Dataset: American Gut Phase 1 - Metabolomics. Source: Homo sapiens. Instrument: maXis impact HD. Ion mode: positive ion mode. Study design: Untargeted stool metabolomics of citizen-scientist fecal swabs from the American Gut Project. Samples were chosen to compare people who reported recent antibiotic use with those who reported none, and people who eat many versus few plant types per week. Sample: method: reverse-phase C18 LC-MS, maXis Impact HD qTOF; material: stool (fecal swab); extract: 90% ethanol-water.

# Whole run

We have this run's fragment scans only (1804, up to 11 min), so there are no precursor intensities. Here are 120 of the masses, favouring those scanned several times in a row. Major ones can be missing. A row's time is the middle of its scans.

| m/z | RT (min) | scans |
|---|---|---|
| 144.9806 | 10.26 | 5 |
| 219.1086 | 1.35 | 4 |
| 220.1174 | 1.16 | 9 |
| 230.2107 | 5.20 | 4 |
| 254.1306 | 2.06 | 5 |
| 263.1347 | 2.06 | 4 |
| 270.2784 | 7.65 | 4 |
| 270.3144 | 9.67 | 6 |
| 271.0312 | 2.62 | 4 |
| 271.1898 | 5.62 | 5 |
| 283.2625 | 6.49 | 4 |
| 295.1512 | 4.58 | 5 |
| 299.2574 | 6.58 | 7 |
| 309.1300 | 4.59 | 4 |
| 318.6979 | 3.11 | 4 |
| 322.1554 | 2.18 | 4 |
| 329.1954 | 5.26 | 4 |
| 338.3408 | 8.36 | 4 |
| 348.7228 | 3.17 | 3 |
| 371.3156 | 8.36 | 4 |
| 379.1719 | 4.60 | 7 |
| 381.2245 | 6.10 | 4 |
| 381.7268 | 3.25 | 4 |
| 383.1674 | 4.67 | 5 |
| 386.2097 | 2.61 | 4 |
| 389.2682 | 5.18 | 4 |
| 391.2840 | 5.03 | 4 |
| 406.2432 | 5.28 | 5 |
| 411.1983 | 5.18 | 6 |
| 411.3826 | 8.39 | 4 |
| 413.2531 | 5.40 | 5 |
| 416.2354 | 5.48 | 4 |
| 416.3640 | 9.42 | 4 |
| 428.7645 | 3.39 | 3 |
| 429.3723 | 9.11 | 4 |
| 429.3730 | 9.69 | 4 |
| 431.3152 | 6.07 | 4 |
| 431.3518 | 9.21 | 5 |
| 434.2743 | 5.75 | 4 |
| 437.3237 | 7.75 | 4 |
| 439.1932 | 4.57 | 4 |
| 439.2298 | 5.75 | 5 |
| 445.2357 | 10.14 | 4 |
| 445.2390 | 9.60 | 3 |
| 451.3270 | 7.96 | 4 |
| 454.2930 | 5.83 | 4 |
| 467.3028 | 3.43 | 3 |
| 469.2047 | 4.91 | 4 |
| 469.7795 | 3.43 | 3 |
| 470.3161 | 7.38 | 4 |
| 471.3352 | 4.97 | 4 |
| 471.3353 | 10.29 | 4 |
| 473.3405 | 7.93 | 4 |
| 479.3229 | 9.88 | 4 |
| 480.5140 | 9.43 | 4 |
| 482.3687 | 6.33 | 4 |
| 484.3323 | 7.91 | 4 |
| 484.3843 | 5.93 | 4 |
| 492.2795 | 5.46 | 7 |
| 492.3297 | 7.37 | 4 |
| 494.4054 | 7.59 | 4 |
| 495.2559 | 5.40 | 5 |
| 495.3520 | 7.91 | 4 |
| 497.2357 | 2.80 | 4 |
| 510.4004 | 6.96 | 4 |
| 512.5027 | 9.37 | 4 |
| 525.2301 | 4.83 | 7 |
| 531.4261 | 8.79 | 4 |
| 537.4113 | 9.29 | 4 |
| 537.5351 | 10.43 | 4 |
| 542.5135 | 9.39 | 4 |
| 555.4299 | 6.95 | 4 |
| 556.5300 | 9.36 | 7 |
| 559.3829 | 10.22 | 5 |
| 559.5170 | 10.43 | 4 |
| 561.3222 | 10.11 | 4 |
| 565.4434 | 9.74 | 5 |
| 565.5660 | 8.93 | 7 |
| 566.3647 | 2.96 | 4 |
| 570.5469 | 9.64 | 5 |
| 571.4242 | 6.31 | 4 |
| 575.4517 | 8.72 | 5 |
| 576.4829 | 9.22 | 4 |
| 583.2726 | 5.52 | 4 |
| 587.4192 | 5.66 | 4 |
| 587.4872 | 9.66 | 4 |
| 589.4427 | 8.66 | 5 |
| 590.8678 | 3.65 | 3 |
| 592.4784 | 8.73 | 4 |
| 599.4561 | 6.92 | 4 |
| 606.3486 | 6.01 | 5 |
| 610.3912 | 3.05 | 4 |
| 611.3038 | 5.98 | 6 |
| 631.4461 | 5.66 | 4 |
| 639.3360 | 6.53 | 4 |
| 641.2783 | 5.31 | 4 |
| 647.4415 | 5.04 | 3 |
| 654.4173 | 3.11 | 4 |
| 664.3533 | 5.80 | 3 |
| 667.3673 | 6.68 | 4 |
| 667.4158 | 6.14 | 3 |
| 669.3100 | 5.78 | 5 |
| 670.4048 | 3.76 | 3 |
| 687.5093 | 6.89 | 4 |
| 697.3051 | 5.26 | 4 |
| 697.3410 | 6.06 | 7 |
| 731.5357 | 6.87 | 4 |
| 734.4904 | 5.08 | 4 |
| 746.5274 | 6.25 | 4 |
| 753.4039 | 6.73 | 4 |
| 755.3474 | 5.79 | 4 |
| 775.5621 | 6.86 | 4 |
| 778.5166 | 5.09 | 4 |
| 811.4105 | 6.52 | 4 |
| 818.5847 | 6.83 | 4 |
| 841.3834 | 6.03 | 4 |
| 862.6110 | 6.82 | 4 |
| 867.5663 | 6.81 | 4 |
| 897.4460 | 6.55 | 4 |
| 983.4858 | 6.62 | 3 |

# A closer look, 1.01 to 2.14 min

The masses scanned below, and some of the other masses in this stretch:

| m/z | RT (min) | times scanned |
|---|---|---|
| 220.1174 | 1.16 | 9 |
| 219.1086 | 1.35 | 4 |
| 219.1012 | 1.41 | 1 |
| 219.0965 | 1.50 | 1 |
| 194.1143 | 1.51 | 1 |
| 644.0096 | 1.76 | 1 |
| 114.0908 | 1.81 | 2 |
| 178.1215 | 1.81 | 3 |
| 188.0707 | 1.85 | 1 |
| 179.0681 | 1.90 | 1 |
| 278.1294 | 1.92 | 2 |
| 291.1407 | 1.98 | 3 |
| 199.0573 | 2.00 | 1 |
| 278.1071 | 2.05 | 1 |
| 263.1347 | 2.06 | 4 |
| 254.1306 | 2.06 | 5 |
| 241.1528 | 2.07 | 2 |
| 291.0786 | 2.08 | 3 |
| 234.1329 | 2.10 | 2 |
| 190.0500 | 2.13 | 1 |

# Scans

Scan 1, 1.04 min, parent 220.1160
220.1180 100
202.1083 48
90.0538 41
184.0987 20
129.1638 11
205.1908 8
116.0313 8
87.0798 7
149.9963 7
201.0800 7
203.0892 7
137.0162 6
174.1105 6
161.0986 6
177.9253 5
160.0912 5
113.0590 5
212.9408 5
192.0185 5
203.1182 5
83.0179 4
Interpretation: Losses from the precursor: NH3 to 203.0892, CH2O2 to 174.1105. Fragments with one fitting formula: 90.0538 C3H8NO2+.

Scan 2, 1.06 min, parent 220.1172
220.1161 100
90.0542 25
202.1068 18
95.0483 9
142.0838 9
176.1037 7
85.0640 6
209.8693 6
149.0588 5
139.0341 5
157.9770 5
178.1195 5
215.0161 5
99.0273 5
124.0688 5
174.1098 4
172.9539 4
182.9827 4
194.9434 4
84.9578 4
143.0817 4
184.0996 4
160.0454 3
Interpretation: Ion C9H18NO5+, likely [M+H]+ of C9H17NO5; structure open. Estimated probability 0.87.
Peak assignments:
- 220.1161: C9H18NO5+ precursor
- 202.1068: C9H16NO4+ loss of H2O
- 149.0588: C9H9O2+
- 95.0483: C6H7O+
- 90.0542: C3H8NO2+
- 85.0640: C5H9O+
Chance of each structure for C9H17NO5 [M+H]+:
- pantothenic acid, CC(C)(CO)C(O)C(=O)NCCC(=O)O 43%
- 3-[(2,4-dihydroxy-4-methylpentanoyl)amino]propanoic acid, CC(C)(O)CC(O)C(=O)NCCC(=O)O 3%
- something else 54%

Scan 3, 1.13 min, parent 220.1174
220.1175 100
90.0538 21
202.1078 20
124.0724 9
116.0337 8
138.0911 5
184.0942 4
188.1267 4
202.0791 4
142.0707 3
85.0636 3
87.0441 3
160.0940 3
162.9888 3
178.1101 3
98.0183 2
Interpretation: [M+H]+ of C9H17NO5, probably pantothenic acid, CC(C)(CO)C(O)C(=O)NCCC(=O)O. Estimated probability 0.89. Likely class: Organooxygen compounds.
Peak assignments:
- 220.1175: C9H18NO5+ precursor
- 202.1078: C9H16NO4+ loss of H2O
- 138.0911: C8H12NO+
- 116.0337: C4H6NO3+ (piece *C(=O)NCCC(=O)O)
- 90.0538: C3H8NO2+
- 87.0441: C4H7O2+
Chance of each structure for C9H17NO5 [M+H]+:
- pantothenic acid, CC(C)(CO)C(O)C(=O)NCCC(=O)O 89%
- something else 11%

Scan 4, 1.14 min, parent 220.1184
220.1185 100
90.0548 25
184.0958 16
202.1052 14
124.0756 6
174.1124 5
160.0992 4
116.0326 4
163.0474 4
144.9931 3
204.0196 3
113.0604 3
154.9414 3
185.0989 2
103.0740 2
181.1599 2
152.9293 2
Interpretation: [M+H]+ of C9H17NO5, probably pantothenic acid, CC(C)(CO)C(O)C(=O)NCCC(=O)O. Estimated probability 0.87. Likely class: Organooxygen compounds. A better scan would help confirm this.
Peak assignments:
- 220.1185: C9H18NO5+ precursor
- 184.0958: C9H14NO3+ loss of 2 H2O
- 174.1124: C8H16NO3+ loss of CH2O2
- 124.0756: C7H10NO+
- 113.0604: C6H9O2+
- 90.0548: C3H8NO2+
Chance of each structure for C9H17NO5 [M+H]+:
- pantothenic acid, CC(C)(CO)C(O)C(=O)NCCC(=O)O 87%
- something else 13%

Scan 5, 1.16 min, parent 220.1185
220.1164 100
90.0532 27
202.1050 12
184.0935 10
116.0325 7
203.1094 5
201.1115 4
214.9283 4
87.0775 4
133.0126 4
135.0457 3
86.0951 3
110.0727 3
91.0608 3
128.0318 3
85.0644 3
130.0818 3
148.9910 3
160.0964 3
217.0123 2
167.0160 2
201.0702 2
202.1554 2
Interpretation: Composition C9H18NO5+; not identified further.

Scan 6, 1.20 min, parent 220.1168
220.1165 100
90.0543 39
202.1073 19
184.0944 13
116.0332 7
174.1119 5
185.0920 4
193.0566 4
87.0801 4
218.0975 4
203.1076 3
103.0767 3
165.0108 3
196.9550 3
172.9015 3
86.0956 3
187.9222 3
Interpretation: [M+H]+ of C9H17NO5, probably pantothenic acid, CC(C)(CO)C(O)C(=O)NCCC(=O)O. Estimated probability 0.87. Likely class: Organooxygen compounds. A better scan would help confirm this.
Peak assignments:
- 220.1165: C9H18NO5+ precursor
- 202.1073: C9H16NO4+ loss of H2O
- 174.1119: C8H16NO3+ loss of CH2O2
- 116.0332: C4H6NO3+ (piece *C(=O)NCCC(=O)O)
- 90.0543: C3H8NO2+
- 87.0801: C5H11O+
- 86.0956: C5H12N+
Chance of each structure for C9H17NO5 [M+H]+:
- pantothenic acid, CC(C)(CO)C(O)C(=O)NCCC(=O)O 87%
- something else 13%

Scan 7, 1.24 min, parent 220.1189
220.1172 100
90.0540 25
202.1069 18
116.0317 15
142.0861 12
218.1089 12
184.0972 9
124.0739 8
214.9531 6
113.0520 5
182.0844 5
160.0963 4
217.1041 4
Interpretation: [M+H]+ of C9H17NO5, probably pantothenic acid, CC(C)(CO)C(O)C(=O)NCCC(=O)O. Estimated probability 0.87. Likely class: Organooxygen compounds. A better scan would help confirm this.
Peak assignments:
- 220.1172: C9H18NO5+ precursor
- 202.1069: C9H16NO4+ loss of H2O
- 184.0972: C9H14NO3+ loss of 2 H2O
- 160.0963: C7H14NO3+ (piece *CNC(=O)C(O)C(C)(C)CO)
- 142.0861: C7H12NO2+ loss of C2H6O3
- 90.0540: C3H8NO2+
Chance of each structure for C9H17NO5 [M+H]+:
- pantothenic acid, CC(C)(CO)C(O)C(=O)NCCC(=O)O 87%
- something else 13%

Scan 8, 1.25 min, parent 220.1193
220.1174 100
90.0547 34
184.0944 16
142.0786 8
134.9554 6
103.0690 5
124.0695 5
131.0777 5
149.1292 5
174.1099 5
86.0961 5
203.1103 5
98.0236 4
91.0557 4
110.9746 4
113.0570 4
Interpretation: Composition C9H18NO5+; not identified further. A better scan would help confirm this.

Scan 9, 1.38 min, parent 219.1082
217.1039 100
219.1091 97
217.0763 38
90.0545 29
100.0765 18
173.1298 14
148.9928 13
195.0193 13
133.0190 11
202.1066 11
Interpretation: Fragments with one fitting formula: 90.0545 C3H8NO2+.

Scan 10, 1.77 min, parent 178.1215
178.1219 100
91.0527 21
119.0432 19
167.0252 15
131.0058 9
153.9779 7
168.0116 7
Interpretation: Composition C11H16NO+; not identified further. A better scan would help confirm this.

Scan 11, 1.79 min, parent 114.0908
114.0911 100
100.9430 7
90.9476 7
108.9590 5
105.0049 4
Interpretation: Best ion formula, uncertain: C6H12NO+.

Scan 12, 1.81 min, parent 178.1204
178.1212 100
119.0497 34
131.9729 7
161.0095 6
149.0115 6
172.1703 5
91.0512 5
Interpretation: Composition C9H17NNaO+; not identified further. This ion alone may not settle the call.

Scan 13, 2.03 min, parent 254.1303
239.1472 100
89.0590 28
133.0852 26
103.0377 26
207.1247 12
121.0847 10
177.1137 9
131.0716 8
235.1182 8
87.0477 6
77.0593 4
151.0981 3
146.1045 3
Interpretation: Not annotated.

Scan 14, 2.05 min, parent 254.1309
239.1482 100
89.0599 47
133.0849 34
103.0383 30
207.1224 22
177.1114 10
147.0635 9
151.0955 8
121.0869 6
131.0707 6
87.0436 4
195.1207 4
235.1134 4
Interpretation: Unassigned.

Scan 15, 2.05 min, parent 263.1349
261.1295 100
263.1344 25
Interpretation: Best ion formula, uncertain: C12H20N2NaO3+. This ion alone may not settle the call.

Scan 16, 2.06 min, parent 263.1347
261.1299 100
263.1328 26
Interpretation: Best ion formula, uncertain: C12H20N2NaO3+. This ion alone may not settle the call.

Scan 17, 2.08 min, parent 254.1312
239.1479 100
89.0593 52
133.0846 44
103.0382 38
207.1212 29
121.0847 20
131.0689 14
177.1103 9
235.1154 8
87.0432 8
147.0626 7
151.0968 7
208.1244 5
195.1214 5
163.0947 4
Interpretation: Unknown.

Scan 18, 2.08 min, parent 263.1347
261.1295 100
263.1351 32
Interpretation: Best ion formula, uncertain: C12H20N2NaO3+. This ion alone may not settle the call.

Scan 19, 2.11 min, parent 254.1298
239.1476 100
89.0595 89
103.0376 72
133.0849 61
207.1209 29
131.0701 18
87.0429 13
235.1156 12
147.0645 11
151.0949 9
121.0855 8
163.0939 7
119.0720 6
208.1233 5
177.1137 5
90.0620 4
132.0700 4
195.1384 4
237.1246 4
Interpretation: Unknown.

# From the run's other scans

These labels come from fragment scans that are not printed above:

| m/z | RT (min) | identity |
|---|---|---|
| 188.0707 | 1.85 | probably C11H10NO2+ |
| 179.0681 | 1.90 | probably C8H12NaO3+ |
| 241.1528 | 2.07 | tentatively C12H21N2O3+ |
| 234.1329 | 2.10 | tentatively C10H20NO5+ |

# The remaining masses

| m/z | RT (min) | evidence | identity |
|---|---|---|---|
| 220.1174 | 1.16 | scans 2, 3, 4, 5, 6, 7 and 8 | likely pantothenic acid, C9H17NO5 [M+H]+ |
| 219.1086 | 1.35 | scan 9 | unknown |
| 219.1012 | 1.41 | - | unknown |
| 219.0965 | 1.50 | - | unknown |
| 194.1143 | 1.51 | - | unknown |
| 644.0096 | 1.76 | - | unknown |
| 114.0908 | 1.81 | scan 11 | tentatively C6H12NO+ |
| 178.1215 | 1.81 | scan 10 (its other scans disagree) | probably C11H16NO+ |
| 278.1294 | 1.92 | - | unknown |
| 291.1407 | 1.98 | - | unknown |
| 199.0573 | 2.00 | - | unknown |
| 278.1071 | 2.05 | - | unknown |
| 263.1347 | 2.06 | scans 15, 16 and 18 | tentatively C12H20N2NaO3+ |
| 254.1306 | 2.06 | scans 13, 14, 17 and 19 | unknown |
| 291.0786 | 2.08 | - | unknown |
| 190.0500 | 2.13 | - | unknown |